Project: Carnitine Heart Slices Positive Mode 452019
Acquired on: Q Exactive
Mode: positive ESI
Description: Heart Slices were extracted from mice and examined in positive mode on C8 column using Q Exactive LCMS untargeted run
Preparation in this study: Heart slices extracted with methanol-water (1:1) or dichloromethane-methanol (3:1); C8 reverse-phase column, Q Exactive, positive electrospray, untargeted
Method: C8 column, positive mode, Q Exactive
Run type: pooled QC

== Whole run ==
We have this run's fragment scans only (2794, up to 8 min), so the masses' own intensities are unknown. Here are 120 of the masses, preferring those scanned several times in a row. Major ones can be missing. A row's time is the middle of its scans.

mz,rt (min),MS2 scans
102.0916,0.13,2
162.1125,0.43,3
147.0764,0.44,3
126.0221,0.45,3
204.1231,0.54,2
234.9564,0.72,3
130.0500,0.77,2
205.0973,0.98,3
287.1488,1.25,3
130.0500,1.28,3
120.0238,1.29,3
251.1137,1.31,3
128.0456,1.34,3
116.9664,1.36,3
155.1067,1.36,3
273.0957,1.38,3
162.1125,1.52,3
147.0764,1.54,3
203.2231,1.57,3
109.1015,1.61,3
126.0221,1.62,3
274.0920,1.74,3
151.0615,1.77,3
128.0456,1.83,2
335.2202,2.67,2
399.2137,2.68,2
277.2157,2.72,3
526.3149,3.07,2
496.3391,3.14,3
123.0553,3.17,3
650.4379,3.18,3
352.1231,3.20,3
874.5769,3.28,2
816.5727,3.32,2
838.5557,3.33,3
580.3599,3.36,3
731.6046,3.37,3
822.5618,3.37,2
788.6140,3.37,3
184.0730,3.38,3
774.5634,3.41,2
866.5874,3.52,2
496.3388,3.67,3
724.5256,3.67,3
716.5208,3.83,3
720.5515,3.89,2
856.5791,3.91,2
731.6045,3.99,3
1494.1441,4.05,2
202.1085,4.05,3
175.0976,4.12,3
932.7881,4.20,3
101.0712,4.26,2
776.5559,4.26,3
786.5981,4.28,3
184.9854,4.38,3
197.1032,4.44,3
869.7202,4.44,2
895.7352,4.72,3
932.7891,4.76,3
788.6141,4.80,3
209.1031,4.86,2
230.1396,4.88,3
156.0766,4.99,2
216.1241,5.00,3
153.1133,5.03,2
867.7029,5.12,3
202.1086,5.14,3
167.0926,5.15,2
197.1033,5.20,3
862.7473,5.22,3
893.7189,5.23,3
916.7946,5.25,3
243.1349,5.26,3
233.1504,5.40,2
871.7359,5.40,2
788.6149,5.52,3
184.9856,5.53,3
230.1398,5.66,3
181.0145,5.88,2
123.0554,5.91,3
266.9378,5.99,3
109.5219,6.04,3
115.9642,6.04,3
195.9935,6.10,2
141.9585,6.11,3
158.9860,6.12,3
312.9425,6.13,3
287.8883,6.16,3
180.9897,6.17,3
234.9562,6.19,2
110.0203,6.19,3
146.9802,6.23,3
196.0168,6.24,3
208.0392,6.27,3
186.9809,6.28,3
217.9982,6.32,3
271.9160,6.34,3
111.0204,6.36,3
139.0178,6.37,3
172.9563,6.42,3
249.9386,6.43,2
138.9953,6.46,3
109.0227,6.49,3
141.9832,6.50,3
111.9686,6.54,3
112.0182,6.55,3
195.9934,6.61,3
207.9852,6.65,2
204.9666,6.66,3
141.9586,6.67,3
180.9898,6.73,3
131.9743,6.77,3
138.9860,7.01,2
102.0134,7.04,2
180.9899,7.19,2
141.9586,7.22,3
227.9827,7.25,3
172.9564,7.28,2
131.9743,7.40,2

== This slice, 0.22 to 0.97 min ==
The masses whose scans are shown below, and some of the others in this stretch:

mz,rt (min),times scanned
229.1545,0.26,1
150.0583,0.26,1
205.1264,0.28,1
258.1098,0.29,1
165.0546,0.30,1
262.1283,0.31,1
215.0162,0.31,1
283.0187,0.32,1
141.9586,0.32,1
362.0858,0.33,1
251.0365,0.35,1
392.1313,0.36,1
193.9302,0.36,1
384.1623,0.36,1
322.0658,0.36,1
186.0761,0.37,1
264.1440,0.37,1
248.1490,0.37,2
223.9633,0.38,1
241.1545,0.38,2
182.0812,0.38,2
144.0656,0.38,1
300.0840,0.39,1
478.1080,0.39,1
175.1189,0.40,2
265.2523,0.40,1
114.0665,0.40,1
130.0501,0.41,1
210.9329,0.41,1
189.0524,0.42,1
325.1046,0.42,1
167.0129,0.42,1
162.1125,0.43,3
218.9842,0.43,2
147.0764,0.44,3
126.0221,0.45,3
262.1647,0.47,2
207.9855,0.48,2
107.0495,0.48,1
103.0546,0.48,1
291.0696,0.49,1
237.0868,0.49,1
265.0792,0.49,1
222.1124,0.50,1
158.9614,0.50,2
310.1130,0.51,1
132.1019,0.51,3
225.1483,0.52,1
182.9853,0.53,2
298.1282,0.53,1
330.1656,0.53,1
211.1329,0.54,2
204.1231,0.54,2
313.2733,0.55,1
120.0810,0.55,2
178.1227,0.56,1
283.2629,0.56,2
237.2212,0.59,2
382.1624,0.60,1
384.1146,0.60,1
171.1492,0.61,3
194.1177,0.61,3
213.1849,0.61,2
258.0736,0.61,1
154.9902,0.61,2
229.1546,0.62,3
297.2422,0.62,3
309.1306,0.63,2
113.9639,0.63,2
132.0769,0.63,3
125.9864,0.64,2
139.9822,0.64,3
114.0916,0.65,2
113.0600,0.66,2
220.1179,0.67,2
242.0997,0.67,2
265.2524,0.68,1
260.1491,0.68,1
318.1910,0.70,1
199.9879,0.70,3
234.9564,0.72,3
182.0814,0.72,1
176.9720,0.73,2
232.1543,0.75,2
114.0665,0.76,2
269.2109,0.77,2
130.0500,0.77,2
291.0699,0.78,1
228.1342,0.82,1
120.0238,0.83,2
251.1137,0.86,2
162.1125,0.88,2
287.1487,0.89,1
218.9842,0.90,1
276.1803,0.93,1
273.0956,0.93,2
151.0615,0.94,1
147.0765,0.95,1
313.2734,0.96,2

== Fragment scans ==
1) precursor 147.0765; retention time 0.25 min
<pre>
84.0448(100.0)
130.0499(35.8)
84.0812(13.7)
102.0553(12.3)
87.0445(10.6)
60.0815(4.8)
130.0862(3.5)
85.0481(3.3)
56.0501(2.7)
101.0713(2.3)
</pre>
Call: C5H10N2O3, seen as [M+H]+. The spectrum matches Glutamine, NC(=O)CCC(N)C(=O)O (MSI level 2). (Organic acids and derivatives > Carboxylic acids and derivatives).
Fragment ions:
  56.0501 = C3H6N+ loss of C2H5NO3
  84.0448 = C4H6NO+ loss of CH5NO2
  101.0713 = C4H9N2O+ loss of CH2O2
  102.0553 = C4H8NO2+ loss of CH3NO
  130.0499 = C5H8NO3+ loss of NH3

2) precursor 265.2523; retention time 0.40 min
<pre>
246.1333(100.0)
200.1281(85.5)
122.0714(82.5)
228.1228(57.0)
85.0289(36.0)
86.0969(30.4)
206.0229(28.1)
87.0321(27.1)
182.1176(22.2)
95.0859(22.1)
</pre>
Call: By mass alone: 95.0859 C7H11+. No confident formula. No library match.

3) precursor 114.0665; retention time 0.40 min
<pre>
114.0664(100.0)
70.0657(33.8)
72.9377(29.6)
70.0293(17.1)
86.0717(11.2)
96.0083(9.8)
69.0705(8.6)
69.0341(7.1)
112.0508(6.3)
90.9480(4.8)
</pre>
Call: The ion is C4H8N3O+. A better scan would help confirm this.

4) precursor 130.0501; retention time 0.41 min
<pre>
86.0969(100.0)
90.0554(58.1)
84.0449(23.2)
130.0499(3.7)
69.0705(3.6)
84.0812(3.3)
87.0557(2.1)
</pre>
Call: Elutes with scan 1, and together they fit one molecule, C5H10N2O3, as [M+H]+ there and [M+H-NH3]+ here. That would make the ion C5H8NO3+.

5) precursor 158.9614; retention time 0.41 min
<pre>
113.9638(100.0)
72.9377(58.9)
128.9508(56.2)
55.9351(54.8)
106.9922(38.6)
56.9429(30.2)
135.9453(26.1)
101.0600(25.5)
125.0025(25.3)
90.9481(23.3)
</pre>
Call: Likely salt cluster ion.

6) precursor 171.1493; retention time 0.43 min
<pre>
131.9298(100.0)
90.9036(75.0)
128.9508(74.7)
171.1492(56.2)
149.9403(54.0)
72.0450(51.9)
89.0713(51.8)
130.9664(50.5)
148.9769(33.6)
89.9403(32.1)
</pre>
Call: Tentative composition C9H19N2O+. This ion alone may not settle the call. Much of the strong signal is not assigned to this ion.

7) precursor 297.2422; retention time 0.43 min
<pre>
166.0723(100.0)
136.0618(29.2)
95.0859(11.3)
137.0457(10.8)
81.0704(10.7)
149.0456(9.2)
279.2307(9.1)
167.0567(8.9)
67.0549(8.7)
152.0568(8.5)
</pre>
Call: The ion is C18H33O3+. Much of the strong signal is not assigned to this ion.

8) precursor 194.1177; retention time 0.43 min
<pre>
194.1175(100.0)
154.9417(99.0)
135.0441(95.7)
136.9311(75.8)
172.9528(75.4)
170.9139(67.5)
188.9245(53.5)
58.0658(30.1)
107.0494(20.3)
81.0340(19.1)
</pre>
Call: C11H16NO2+; most likely C11H15NO2 as [M+H]+. No structure assigned.

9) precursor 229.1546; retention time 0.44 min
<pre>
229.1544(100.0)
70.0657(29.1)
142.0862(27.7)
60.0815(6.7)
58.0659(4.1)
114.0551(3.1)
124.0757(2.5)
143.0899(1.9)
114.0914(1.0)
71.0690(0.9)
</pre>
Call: Likely Tmap, CC(C(=O)N1CCCC1C(=O)[O-])[N+](C)(C)C (C11H21N2O3, [M]+). Likely class: Carboxylic acids and derivatives.
Fragment ions:
  58.0659 = C3H8N+
  60.0815 = C3H10N+ protonated trimethylamine
  70.0657 = C4H8N+ pyrrolinium (proline/pyrrolidine immonium)
  114.0551 = C5H8NO2+
  124.0757 = C7H10NO+
  142.0862 = C7H12NO2+ loss of C4H9NO
  229.1544 = precursor
Structure candidates for C11H20N2O3 [M]+, most likely first:
  Tmap, CC(C(=O)N1CCCC1C(=O)[O-])[N+](C)(C)C 70%
  not listed 30%

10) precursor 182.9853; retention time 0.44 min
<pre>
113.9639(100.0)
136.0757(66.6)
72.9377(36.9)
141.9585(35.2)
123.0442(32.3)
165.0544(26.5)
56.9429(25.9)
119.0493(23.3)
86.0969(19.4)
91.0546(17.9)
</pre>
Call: Likely inorganic or metal-containing ion.

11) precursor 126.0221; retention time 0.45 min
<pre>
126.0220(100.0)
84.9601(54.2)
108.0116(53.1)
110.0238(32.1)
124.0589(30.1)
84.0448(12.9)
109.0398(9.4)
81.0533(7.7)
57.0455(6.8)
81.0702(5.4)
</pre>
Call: The ion is C2H8NO3S+.

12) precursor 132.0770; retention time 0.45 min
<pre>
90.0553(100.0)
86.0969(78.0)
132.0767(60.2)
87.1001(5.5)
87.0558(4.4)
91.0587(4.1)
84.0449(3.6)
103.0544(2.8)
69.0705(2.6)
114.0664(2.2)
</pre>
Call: Likely Creatine, CN(CC(=O)O)C(=N)N (C4H9N3O2, [M+H]+).
Fragment ions:
  87.0558 = C3H7N2O+ loss of CH3NO
  90.0553 = C3H8NO2+ loss of CH2N2
  132.0767 = precursor
Structure candidates for C4H9N3O2 [M+H]+, most likely first:
  Creatine, CN(CC(=O)O)C(=N)N 88%
  not listed 12%

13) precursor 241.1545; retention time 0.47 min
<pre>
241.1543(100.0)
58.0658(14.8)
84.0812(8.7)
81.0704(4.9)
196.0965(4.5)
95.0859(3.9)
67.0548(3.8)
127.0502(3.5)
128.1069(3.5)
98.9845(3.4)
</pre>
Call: Tentative composition C12H21N2O3+. A better scan would help confirm this.
Fragment ions:
  58.0658 = C3H8N+
  67.0548 = C5H7+
  81.0704 = C6H9+
  84.0812 = C5H10N+
  95.0859 = C7H11+
  127.0502 = C5H7N2O2+
  128.1069 = C7H14NO+
  196.0965 = C10H14NO3+ loss of C2H7N
  241.1543 = precursor

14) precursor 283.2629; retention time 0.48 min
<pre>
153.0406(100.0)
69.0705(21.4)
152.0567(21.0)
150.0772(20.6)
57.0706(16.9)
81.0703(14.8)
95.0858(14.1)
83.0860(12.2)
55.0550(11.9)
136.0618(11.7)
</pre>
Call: The ion is C18H35O2+. Much of the strong signal is not assigned to this ion.

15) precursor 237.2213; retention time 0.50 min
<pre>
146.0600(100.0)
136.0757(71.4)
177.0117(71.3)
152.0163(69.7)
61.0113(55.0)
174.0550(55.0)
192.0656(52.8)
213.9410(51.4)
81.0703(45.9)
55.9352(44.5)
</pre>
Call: The ion is C16H29O+. A better scan would help confirm this. Much of the strong signal is not assigned to this ion.

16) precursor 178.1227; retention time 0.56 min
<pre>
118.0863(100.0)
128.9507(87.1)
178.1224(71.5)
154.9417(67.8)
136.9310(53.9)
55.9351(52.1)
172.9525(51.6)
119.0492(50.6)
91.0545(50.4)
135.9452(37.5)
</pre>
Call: The ion is C11H16NO+. A better scan would help confirm this. Much of the strong signal is not assigned to this ion.

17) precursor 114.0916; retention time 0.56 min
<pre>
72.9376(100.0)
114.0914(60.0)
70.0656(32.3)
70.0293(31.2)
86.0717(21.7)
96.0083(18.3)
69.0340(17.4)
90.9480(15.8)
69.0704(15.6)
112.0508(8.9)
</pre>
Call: C6H12NO+; most likely C6H11NO as [M+H]+. No structure assigned.

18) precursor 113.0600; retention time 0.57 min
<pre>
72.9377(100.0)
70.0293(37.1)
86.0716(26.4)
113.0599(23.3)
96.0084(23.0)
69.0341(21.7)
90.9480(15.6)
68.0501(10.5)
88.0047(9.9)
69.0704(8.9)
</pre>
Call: The ion is C6H9O2+. Possibly formed in the source. Much of the strong signal is not assigned to this ion.

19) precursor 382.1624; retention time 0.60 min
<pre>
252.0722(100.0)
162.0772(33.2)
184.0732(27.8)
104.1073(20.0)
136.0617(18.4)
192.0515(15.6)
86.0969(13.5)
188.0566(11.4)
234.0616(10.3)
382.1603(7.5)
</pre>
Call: Tentative formulas, best first: C15H29NO8P+, score 0.74. If C15H29NO8P+: fragment formulas: 188.0566 C7H10NO5+, 184.0732 C5H15NO4P+, 162.0772 C6H12NO4+, 136.0617 C4H10NO4+, 104.1073 C5H14NO+, 86.0969 C5H12N+. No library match.

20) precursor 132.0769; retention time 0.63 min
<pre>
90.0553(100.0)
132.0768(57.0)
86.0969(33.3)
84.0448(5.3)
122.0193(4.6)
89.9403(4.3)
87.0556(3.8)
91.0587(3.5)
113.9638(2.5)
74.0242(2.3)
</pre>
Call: Likely Creatine, CN(CC(=O)O)C(=N)N (C4H9N3O2, [M+H]+). Likely class: Carboxylic acids and derivatives.
Fragment ions:
  90.0553 = C3H8NO2+ loss of CH2N2
  132.0768 = precursor
Structure candidates for C4H9N3O2 [M+H]+, most likely first:
  Creatine, CN(CC(=O)O)C(=N)N 80%
  not listed 20%

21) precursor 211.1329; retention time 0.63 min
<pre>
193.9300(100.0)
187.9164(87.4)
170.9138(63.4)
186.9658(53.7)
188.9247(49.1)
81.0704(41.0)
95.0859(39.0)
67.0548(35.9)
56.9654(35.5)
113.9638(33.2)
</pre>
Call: By mass alone: 95.0859 C7H11+, 81.0704 C6H9+, 67.0548 C5H7+. No confident formula. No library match.

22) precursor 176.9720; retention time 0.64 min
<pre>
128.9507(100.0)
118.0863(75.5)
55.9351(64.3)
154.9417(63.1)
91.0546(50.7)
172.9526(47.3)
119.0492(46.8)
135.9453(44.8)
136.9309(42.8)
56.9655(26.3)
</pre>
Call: Reads as iron adduct ion (FeC4H6N2ONa+).

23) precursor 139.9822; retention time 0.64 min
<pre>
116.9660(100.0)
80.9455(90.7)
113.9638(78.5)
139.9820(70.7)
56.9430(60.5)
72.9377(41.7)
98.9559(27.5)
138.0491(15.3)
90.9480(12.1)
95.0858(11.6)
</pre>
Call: Likely inorganic or metal-containing ion.

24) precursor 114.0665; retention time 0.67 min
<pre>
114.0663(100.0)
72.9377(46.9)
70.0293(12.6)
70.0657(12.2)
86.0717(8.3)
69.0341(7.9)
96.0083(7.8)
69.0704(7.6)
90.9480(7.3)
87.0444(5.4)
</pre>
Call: Tentative composition C4H8N3O+. A better scan would help confirm this.

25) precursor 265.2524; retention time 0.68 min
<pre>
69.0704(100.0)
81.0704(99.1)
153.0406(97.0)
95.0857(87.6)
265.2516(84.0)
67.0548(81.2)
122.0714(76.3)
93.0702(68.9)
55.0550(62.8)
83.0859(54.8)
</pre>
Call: By mass alone: 95.0857 C7H11+, 93.0702 C7H9+, 83.0859 C6H11+, 81.0704 C6H9+, 69.0704 C5H9+, 67.0548 C5H7+, 55.0550 C4H7+. No confident formula. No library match.

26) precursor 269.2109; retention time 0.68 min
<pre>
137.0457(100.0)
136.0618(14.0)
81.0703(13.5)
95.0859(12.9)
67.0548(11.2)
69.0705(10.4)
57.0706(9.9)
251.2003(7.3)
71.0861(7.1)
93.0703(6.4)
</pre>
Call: The ion is C16H29O3+. Much of the strong signal is not assigned to this ion.

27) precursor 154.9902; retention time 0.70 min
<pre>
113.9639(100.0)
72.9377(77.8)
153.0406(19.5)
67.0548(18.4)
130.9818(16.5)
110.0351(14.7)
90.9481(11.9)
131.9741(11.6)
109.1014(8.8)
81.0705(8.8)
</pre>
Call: Reads as iron adduct ion (FeC4H7N2O+).

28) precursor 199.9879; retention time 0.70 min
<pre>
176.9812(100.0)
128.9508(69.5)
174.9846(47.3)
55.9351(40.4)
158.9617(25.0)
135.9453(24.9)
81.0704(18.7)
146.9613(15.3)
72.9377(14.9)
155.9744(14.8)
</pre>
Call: Likely inorganic or metal-containing ion.

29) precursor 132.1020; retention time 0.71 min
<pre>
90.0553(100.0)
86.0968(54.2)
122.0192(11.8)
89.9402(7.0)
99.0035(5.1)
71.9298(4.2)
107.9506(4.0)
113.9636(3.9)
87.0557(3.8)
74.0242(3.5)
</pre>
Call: C6H14NO2+; most likely C6H13NO2 as [M+H]+. No structure assigned. A better scan would help confirm this.
Fragment ions:
  86.0968 = C5H12N+ loss of CH2O2
  90.0553 = C3H8NO2+ loss of C3H6
Structure candidates for C6H13NO2 [M+H]+, most likely first:
  Leucine, CC(C)CC(N)C(=O)O 10%
  2-(propan-2-ylamino)propanoic acid, CC(C)NC(C)C(=O)O 3%
  not listed 87%

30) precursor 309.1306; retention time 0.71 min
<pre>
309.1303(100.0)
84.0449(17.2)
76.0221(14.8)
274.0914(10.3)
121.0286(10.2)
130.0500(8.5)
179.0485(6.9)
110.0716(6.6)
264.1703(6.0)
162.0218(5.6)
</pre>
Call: By mass alone: 130.0500 C5H8NO3+, 110.0716 C5H8N3+, 84.0449 C4H6NO+. No confident formula. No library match.

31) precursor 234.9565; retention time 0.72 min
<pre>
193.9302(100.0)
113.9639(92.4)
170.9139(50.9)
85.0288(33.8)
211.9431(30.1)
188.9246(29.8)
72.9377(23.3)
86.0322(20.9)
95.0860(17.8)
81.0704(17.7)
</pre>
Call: Likely inorganic or metal-containing ion.

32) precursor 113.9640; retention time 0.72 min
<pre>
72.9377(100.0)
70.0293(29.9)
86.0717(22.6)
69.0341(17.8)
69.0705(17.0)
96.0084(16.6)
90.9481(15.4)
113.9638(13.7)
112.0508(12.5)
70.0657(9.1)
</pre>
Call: No confident formula. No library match.

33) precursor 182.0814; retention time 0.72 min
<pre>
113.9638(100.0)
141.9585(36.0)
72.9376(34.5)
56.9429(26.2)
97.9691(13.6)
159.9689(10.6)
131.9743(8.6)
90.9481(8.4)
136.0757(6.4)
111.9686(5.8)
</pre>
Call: The ion is C9H12NO3+. A better scan would help confirm this. Much of the strong signal is not assigned to this ion.

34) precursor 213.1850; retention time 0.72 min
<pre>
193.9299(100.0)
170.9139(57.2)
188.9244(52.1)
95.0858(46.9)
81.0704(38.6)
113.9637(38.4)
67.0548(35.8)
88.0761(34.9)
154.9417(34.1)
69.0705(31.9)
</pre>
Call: By mass alone: 95.0858 C7H11+, 81.0704 C6H9+, 69.0705 C5H9+, 67.0548 C5H7+. No confident formula. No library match.

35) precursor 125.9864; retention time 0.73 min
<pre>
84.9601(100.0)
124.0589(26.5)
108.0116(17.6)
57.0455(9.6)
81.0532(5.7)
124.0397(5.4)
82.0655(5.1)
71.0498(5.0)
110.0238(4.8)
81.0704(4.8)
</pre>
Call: No confident formula. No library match.

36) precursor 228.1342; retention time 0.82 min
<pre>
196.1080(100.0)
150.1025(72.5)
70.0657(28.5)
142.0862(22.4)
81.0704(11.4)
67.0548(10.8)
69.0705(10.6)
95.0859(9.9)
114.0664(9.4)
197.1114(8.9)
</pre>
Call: Precursor loses CH4O to 196.1080. Tentative formulas, best first: C10H18N3O3+, score 0.62. The first would be C10H17N3O3 as [M+H]+. If C10H18N3O3+: assigned ions: 196.1080 C9H14N3O2+, 150.1025 C8H12N3+, 142.0862 C7H12NO2+, 114.0664 C4H8N3O+, 95.0859 C7H11+, 81.0704 C6H9+, 70.0657 C4H8N+, 69.0705 C5H9+, 67.0548 C5H7+. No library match.

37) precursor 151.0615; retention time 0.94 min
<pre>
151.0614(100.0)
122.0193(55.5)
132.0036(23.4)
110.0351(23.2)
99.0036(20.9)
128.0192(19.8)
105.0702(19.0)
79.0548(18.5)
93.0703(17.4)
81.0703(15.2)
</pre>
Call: By mass alone: 110.0351 C4H4N3O+, 105.0702 C8H9+, 93.0703 C7H9+, 81.0703 C6H9+, 79.0548 C6H7+. No confident formula. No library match.

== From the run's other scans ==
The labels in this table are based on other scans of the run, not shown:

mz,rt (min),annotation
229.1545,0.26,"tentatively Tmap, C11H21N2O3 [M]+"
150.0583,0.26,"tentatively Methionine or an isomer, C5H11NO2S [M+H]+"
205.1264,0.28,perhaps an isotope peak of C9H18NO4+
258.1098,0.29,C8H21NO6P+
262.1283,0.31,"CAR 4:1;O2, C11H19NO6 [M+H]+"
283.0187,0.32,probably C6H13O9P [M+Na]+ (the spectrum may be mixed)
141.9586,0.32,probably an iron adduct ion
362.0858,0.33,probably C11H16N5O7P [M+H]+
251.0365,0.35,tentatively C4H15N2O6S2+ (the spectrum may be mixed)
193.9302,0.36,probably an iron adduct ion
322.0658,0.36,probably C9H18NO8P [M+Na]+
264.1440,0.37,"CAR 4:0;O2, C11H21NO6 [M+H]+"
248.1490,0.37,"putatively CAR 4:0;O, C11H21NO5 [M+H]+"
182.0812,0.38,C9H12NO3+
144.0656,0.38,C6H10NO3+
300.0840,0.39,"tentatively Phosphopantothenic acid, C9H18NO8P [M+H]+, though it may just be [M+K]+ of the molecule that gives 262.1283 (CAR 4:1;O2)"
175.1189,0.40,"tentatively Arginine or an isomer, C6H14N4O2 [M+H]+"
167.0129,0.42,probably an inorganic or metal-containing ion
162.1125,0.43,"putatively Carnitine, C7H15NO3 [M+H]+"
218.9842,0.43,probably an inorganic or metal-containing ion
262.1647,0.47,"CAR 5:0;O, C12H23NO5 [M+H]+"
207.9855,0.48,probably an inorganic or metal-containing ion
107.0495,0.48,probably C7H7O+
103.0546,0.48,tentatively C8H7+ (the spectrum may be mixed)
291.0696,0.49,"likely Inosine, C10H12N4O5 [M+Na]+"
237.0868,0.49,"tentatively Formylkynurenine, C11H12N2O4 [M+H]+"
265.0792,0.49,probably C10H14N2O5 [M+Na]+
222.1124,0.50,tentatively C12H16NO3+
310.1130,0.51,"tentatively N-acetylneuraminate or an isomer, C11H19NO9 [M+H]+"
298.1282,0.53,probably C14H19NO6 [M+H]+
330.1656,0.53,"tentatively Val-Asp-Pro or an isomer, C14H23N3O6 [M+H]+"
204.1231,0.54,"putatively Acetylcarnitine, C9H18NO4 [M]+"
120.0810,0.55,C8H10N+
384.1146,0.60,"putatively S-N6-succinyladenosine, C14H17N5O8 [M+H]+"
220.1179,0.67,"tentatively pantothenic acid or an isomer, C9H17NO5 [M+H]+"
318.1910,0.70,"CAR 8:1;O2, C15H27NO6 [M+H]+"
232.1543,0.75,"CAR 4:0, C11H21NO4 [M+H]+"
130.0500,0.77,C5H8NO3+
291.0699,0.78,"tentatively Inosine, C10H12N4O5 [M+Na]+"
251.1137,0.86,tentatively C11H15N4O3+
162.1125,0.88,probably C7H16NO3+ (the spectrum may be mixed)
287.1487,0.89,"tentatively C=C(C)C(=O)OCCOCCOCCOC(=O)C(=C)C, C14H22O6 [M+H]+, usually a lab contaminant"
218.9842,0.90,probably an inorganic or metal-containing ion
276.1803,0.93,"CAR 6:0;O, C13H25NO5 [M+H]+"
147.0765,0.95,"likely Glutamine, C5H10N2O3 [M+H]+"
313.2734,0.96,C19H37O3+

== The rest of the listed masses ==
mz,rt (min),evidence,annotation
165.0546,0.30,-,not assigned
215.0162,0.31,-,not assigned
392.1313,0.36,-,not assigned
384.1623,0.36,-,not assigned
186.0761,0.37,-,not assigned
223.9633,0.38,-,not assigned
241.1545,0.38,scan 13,tentatively C12H21N2O3+
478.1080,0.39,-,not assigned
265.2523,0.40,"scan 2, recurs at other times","not assigned (perhaps background, or a peak's tail)"
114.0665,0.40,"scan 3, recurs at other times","probably C4H8N3O+ (perhaps background, or a peak's tail)"
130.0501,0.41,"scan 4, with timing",probably [M+H-NH3]+ of the molecule that gives 147.0764 (putatively Glutamine)
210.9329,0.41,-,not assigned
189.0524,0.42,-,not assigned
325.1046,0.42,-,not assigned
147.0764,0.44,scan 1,"putatively Glutamine, C5H10N2O3 [M+H]+"
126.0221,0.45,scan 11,probably C2H8NO3S+
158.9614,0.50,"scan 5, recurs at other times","probably a salt cluster ion (perhaps background, or a peak's tail)"
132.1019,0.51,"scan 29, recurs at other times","probably C6H13NO2 [M+H]+ (perhaps background, or a peak's tail)"
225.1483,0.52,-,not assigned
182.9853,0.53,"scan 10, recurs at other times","probably an inorganic or metal-containing ion (perhaps background, or a peak's tail)"
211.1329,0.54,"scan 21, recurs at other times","not assigned (perhaps background, or a peak's tail)"
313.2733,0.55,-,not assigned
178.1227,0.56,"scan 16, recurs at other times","probably C11H16NO+ (the spectrum may be mixed) (perhaps background, or a peak's tail)"
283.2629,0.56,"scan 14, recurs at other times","probably C18H35O2+ (the spectrum may be mixed) (perhaps background, or a peak's tail)"
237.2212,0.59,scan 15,probably C16H29O+ (the spectrum may be mixed)
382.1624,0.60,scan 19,not assigned
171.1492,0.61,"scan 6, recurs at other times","tentatively C9H19N2O+ (the spectrum may be mixed) (perhaps background, or a peak's tail)"
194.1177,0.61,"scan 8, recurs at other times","probably C11H15NO2 [M+H]+ (perhaps background, or a peak's tail)"
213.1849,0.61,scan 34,not assigned
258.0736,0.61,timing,probably [M+K]+ of the molecule that gives 220.1179 (tentatively pantothenic acid or an isomer)
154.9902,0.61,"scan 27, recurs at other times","probably an iron adduct ion (perhaps background, or a peak's tail)"
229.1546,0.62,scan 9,"likely Tmap, C11H21N2O3 [M]+"
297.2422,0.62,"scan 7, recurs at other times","probably C18H33O3+ (the spectrum may be mixed) (perhaps background, or a peak's tail)"
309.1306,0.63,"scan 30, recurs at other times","not assigned (perhaps background, or a peak's tail)"
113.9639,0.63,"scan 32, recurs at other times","not assigned (perhaps background, or a peak's tail)"
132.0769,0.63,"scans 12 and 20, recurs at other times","likely Creatine, C4H9N3O2 [M+H]+ (perhaps background, or a peak's tail)"
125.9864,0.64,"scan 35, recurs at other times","not assigned (perhaps background, or a peak's tail)"
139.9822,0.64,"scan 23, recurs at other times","probably an inorganic or metal-containing ion (perhaps background, or a peak's tail)"
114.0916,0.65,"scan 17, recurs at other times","probably C6H11NO [M+H]+ (perhaps background, or a peak's tail)"
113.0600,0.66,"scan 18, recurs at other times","probably C6H9O2+ (the spectrum may be mixed) (perhaps background, or a peak's tail)"
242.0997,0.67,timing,probably [M+Na]+ of the molecule that gives 220.1179 (tentatively pantothenic acid or an isomer)
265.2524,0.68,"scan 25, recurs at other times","not assigned (perhaps background, or a peak's tail)"
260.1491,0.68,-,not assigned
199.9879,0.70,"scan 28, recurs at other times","probably an inorganic or metal-containing ion (perhaps background, or a peak's tail)"
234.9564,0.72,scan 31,probably an inorganic or metal-containing ion
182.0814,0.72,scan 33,probably C9H12NO3+ (the spectrum may be mixed)
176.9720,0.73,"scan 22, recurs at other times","probably an iron adduct ion (perhaps background, or a peak's tail)"
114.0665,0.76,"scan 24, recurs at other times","tentatively C4H8N3O+ (perhaps background, or a peak's tail)"
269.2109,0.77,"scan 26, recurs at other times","probably C16H29O3+ (the spectrum may be mixed) (perhaps background, or a peak's tail)"
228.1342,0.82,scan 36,not assigned
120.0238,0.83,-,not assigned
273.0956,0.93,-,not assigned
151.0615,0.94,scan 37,not assigned

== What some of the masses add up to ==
- At 0.44 min, 2 masses probably come from one molecule, putatively Glutamine (C5H10N2O3): 147.0764 [M+H]+ and 130.0501 [M+H-NH3]+.
- At 0.67 min, 3 masses probably come from one molecule, tentatively pantothenic acid or an isomer (C9H17NO5): 220.1179 [M+H]+, 242.0997 [M+Na]+ and 258.0736 [M+K]+.